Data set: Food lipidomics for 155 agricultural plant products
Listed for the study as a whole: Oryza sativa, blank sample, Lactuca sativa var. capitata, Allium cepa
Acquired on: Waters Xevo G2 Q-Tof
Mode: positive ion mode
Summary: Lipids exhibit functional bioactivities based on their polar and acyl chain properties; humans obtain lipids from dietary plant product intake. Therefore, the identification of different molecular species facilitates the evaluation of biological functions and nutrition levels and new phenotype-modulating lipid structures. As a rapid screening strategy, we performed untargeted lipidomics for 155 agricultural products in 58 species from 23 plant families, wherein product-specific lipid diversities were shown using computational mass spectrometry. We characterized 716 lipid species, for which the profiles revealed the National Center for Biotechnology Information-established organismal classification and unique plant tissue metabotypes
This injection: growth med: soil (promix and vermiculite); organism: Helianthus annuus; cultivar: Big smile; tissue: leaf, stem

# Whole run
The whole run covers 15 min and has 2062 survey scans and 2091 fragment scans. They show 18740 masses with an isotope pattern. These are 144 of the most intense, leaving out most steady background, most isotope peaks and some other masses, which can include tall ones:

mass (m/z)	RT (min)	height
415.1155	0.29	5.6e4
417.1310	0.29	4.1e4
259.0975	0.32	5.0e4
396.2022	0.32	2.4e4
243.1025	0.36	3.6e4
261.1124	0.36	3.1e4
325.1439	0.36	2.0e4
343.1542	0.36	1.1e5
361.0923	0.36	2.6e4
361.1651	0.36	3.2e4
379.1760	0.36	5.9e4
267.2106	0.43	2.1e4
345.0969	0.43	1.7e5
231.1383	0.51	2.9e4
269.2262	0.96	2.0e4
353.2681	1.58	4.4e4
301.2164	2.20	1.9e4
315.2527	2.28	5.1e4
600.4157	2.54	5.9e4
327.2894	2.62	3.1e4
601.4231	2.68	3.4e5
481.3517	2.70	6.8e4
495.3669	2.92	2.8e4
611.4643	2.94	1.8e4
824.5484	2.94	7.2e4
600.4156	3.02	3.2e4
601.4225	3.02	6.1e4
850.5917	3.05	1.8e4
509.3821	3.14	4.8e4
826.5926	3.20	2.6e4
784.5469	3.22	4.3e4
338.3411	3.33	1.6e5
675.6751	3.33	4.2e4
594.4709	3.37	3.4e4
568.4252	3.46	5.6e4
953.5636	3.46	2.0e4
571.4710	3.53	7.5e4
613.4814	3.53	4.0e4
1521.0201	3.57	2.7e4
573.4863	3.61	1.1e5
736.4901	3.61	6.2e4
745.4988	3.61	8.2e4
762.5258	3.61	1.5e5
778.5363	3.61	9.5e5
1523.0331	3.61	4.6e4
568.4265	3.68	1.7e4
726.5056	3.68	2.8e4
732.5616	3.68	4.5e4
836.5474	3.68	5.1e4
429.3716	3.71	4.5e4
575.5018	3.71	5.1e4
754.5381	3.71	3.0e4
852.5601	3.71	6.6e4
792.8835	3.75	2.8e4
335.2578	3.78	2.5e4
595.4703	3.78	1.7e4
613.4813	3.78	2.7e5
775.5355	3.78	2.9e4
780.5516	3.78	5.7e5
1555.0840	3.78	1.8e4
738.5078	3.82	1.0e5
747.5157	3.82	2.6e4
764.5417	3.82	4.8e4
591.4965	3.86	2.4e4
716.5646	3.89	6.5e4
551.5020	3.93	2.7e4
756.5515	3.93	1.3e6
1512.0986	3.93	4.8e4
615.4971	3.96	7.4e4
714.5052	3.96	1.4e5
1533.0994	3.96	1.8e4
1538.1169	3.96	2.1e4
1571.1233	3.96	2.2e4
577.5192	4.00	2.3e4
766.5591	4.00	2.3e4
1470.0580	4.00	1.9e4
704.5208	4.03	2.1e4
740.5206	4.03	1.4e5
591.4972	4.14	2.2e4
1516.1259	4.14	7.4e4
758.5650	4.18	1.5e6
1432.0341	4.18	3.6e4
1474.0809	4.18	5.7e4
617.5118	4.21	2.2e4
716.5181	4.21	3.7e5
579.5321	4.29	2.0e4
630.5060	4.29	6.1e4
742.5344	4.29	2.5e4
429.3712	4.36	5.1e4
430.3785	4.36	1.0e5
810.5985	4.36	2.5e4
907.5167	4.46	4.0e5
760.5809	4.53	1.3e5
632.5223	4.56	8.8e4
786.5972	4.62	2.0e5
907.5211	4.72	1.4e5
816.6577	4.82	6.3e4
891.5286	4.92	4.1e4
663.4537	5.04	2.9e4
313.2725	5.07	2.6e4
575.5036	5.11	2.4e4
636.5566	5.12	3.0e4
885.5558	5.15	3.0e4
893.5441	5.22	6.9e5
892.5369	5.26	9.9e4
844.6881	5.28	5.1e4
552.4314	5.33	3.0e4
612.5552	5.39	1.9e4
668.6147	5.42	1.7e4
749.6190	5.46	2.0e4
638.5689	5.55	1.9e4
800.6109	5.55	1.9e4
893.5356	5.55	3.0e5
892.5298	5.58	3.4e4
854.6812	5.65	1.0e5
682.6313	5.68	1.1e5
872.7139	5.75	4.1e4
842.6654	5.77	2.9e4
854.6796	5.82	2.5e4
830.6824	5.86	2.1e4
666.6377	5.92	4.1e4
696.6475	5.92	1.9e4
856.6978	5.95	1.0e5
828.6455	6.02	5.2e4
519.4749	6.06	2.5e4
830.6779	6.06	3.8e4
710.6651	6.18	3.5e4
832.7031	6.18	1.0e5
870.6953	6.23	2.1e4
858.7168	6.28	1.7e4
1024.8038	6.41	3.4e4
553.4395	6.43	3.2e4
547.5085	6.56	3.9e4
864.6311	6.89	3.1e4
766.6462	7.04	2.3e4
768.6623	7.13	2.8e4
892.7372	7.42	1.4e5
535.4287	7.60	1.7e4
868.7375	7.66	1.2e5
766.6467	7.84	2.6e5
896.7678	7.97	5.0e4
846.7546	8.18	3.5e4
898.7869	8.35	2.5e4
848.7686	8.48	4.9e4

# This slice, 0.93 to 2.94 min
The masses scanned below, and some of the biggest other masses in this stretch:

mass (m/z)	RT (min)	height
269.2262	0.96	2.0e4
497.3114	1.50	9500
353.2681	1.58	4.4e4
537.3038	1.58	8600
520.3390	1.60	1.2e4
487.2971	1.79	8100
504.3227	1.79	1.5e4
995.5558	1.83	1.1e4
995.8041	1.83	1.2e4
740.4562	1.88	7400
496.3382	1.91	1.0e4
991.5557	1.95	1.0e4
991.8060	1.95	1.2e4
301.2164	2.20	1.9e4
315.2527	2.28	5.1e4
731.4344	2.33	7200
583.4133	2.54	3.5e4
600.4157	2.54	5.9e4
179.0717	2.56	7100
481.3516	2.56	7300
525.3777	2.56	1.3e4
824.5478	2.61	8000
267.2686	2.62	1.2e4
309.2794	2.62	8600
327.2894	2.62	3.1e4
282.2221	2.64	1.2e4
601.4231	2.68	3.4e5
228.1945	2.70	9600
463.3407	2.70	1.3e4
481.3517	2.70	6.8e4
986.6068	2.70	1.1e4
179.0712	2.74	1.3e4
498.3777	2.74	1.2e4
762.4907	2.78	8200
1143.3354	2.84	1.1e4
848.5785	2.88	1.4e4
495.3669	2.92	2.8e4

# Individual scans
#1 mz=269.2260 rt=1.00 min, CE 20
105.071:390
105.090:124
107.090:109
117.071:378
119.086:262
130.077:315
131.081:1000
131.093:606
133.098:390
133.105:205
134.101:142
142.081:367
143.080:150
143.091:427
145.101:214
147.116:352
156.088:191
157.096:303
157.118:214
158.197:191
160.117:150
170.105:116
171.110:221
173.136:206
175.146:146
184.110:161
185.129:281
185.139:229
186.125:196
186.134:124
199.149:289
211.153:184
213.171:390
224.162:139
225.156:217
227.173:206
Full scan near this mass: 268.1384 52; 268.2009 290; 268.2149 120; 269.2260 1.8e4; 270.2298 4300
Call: Small ions: 119.086 C9H11+, 117.071 C9H9+, 105.071 C8H9+. Formula: undetermined. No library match.

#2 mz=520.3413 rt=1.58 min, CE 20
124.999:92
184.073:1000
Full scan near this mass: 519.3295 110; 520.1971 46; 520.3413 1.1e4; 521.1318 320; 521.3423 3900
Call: Ion C26H51NO7P+, likely [M+H]+ of C26H50NO7P; structure open. (p = 0.96).
Peaks:
m/z 124.999 C2H6O4P+
m/z 184.073 C5H15NO4P+

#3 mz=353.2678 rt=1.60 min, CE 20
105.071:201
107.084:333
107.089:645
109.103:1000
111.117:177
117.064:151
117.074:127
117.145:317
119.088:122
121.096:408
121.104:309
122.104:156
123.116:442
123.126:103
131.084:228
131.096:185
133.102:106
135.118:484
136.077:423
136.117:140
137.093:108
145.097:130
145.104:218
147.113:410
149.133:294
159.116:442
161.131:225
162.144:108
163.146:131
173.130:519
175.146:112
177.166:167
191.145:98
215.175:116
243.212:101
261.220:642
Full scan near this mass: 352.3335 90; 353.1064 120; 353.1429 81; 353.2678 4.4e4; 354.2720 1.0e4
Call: The ion is C21H37O4+. Much of the strong signal is not assigned to this ion.

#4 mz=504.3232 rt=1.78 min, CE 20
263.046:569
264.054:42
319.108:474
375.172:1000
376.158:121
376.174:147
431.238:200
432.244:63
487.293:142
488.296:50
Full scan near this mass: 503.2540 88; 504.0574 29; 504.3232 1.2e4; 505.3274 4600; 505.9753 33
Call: Tentatively CC(C)(C)c1cc2c(c(C(C)(C)C)c1)OP(=O)(O)Oc1c(cc(C(C)(C)C)cc1C(C)(C)C)C2 (C29H43O4P, [M+NH4]+). (p = 0.60).
Peaks:
m/z 263.046 C13H12O4P+
m/z 319.108 C17H20O4P+
m/z 375.172 C21H28O4P+
m/z 431.238 C25H36O4P+ (C4H11N lost)
m/z 487.293 C29H44O4P+ (NH3 lost)
Candidates for C29H43O4P [M+NH4]+, with the chance of each:
0.60 CC(C)(C)c1cc2c(c(C(C)(C)C)c1)OP(=O)(O)Oc1c(cc(C(C)(C)C)cc1C(C)(C)C)C2
0.40 other

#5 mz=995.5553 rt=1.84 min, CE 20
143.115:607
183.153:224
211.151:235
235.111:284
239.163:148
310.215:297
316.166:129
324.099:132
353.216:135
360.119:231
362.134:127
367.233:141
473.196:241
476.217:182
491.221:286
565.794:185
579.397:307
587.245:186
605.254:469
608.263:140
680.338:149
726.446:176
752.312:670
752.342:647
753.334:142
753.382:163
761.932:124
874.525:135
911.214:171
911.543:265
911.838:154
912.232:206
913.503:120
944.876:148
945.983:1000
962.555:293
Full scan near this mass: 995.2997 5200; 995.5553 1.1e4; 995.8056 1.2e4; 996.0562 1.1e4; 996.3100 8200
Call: Likely multiply charged ion. Another ion of the same compound would help confirm this. (p = 0.90) The spectrum may be mixed.

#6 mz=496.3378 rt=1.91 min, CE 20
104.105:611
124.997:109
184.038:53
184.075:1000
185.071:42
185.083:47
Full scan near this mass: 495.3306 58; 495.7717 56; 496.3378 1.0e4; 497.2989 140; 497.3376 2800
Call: The ion is C24H51NO7P+. (p = 0.99). Class: Glycerophospholipids.
Peaks:
m/z 184.075 C12H10NO+

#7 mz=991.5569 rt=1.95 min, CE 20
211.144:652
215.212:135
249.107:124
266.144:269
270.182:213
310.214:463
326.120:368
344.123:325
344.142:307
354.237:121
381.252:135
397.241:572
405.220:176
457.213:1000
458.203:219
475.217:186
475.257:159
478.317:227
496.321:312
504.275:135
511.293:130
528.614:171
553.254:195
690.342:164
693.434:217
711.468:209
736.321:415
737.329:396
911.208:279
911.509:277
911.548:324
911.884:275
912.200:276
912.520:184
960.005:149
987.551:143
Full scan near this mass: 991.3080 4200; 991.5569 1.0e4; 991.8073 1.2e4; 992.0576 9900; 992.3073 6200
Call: Likely multiply charged ion. Another ion of the same compound would help confirm this. (p = 0.90) The spectrum may be mixed.

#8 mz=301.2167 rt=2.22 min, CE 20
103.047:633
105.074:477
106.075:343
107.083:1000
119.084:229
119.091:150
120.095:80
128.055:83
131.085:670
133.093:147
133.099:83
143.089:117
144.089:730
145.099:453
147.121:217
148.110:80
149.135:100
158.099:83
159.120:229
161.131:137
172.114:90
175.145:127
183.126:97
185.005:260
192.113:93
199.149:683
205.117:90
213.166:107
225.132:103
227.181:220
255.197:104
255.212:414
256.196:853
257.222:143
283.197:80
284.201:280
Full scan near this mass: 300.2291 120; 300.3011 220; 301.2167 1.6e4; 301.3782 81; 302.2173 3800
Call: Best ion formula, uncertain: C20H29O2+. Much of the strong signal is not assigned to this ion.

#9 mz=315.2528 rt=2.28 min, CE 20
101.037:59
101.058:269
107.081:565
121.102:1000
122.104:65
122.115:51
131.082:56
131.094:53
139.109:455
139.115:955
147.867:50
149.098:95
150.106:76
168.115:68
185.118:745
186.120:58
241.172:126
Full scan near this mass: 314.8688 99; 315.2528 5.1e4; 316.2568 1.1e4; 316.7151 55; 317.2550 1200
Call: Tentatively Dibutyl sebacate, CCCCOC(=O)CCCCCCCCC(=O)OCCCC (C18H34O4, [M+H]+). Much of the strong signal is not assigned to this ion.

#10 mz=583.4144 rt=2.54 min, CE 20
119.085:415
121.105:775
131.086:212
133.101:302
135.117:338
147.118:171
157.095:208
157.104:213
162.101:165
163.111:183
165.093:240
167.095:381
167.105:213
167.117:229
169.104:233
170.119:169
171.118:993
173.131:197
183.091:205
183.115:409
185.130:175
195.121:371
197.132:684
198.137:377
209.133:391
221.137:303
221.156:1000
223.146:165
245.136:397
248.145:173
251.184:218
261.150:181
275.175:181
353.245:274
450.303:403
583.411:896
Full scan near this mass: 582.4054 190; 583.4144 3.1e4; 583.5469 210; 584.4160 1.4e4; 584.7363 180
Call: Best ion formula, uncertain: C40H55O3+. Much of the strong signal is not assigned to this ion.

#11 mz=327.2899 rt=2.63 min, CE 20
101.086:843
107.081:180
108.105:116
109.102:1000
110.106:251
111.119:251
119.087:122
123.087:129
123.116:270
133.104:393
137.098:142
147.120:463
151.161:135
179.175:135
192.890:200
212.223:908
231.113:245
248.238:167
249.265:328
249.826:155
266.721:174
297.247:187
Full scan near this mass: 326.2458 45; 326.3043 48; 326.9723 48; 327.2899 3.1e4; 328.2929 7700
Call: Best ion formula, uncertain: C20H39O3+. This scan alone may not settle the call. Much of the strong signal is not assigned to this ion.

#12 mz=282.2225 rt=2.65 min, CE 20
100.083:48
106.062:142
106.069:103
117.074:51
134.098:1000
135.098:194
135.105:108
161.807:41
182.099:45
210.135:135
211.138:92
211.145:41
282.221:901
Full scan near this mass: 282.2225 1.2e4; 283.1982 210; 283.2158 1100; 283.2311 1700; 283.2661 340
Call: [M+H]+ of C20H27N; probably DBDPA, CC(C)(C)c1ccc(Nc2ccc(C(C)(C)C)cc2)cc1 or a near isomer. This scan alone may not settle the call. (p = 0.71).
Peaks:
m/z 134.098 C9H12N+
m/z 282.221 C20H28N+ (precursor)
Candidates for C20H27N [M+H]+, with the chance of each:
0.42 DBDPA, CC(C)(C)c1ccc(Nc2ccc(C(C)(C)C)cc2)cc1
0.20 N-phenyl-4-(2,4,4-trimethylpentan-2-yl)aniline, CC(C)(C)CC(C)(C)c1ccc(Nc2ccccc2)cc1
0.38 other

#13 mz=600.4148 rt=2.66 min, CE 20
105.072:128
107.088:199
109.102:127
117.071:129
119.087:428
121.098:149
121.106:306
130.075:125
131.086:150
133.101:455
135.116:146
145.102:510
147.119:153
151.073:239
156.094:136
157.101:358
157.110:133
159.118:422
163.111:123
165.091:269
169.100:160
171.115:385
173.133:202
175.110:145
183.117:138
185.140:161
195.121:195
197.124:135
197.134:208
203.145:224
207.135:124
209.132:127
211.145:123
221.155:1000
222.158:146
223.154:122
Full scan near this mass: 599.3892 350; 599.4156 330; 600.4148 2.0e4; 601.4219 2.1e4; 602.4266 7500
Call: Small ions: 173.133 C13H17+, 145.102 C11H13+, 133.101 C10H13+, 131.086 C10H11+, 109.102 C8H13+. Formula: undetermined. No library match.

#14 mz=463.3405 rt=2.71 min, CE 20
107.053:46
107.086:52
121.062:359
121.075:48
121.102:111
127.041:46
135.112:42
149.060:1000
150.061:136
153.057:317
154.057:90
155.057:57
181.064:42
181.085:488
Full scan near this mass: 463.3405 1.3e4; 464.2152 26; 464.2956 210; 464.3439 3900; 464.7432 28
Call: Best ion formula, uncertain: C28H47O5+. (p = 0.88).
Peaks:
m/z 107.086 C8H11+
m/z 121.102 C9H13+
m/z 149.060 C9H9O2+
m/z 181.064 C13H9O+
m/z 181.085 C10H13O3+

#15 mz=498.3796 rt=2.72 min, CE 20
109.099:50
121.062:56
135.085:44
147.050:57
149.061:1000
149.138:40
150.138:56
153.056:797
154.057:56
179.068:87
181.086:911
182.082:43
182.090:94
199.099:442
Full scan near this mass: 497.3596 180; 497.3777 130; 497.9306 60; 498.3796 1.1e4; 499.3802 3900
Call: The ion is C28H52NO6+. (p = 0.98).
Peaks:
m/z 149.061 C9H9O2+
m/z 181.086 C10H13O3+
m/z 182.082 C9H12NO3+

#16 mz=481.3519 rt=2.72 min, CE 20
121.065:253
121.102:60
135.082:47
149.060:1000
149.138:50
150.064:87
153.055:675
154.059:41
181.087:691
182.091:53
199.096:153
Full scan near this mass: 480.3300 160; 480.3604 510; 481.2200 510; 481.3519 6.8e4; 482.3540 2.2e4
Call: Tentatively CCCCCCCCCCCCCCCC(O)CC(=O)OCCCc1cc(O)c(O)c(OC)c1 or a related isomer (C28H48O6, [M+H]+). (p = 0.52).
Peaks:
m/z 121.065 C8H9O+
m/z 121.102 C9H13+
m/z 149.060 C9H9O2+
m/z 153.055 C8H9O3+
m/z 181.087 C10H13O3+
m/z 199.096 C10H15O4+
Candidates for C28H48O6 [M+H]+, with the chance of each:
0.10 CCCCCCCCCCCCCCCC(O)CC(=O)OCCCc1cc(O)c(O)c(OC)c1
0.05 CCCCCCC(C)CCCCCCCC(O)CC(=O)OCCCc1cc(O)c(O)c(OC)c1 (in silico)
0.85 other

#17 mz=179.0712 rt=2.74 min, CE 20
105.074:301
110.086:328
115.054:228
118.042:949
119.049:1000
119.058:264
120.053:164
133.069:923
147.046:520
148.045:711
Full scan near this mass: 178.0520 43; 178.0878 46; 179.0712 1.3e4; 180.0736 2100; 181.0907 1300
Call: Ion C10H11O3+, likely [M+H]+ of C10H10O3; structure open.

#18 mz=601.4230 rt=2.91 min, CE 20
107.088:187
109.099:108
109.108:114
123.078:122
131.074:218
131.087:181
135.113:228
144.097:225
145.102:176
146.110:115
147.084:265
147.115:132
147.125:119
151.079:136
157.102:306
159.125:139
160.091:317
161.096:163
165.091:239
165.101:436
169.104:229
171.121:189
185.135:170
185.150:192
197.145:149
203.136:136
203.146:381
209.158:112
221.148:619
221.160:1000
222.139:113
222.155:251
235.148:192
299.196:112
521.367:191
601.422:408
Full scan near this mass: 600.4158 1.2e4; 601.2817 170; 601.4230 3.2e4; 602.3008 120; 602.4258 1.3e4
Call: Best ion formula, uncertain: C40H57O4+. This scan alone may not settle the call. Much of the strong signal is not assigned to this ion.

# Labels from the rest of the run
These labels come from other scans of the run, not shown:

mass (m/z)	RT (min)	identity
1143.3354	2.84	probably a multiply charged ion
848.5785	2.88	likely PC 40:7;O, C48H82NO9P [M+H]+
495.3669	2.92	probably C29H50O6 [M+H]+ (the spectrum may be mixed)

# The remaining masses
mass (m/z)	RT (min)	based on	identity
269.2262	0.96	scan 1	unassigned
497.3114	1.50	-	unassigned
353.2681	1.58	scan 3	probably C21H37O4+ (the spectrum may be mixed)
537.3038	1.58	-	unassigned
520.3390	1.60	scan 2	probably C26H50NO7P [M+H]+
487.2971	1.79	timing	probably [M+H]+ of the molecule that gives 504.3227 (C29H43O4P), usually a lab contaminant
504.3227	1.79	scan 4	tentatively CC(C)(C)c1cc2c(c(C(C)(C)C)c1)OP(=O)(O)Oc1c(cc(C(C)(C)C)cc1C(C)(C)C)C2, C29H43O4P [M+NH4]+, usually a lab contaminant
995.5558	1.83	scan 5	probably a multiply charged ion
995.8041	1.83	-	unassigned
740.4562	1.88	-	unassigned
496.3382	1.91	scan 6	C24H51NO7P+
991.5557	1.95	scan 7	probably a multiply charged ion
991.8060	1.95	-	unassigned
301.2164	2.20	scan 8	tentatively C20H29O2+ (the spectrum may be mixed)
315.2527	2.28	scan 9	tentatively Dibutyl sebacate, C18H34O4 [M+H]+ (the spectrum may be mixed), usually a lab contaminant
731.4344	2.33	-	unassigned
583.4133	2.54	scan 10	tentatively C40H55O3+ (the spectrum may be mixed)
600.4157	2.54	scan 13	unassigned
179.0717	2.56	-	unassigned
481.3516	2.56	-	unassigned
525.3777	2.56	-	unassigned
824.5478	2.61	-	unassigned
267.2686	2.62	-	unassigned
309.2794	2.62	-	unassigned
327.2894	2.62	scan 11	tentatively C20H39O3+ (the spectrum may be mixed)
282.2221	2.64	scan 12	likely DBDPA or an isomer, C20H27N [M+H]+, usually a lab contaminant
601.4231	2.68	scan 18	tentatively C40H57O4+ (the spectrum may be mixed)
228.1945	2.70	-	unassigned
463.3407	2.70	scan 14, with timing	probably [M+H-H2O]+ of the molecule that gives 481.3517 (C28H48O6)
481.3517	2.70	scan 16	tentatively CCCCCCCCCCCCCCCC(O)CC(=O)OCCCc1cc(O)c(O)c(OC)c1 or an isomer, C28H48O6 [M+H]+
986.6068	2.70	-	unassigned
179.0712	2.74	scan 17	probably C10H10O3 [M+H]+
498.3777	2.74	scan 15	C28H52NO6+
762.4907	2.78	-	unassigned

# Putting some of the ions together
- At 1.79 min, 2 masses probably come from one molecule, tentatively CC(C)(C)c1cc2c(c(C(C)(C)C)c1)OP(=O)(O)Oc1c(cc(C(C)(C)C)cc1C(C)(C)C)C2 (C29H43O4P), usually a lab contaminant: 504.3227 [M+NH4]+ and 487.2971 [M+H]+.
- At 2.70 min, 2 masses probably come from one molecule, tentatively CCCCCCCCCCCCCCCC(O)CC(=O)OCCCc1cc(O)c(O)c(OC)c1 or an isomer (C28H48O6): 481.3517 [M+H]+ and 463.3407 [M+H-H2O]+.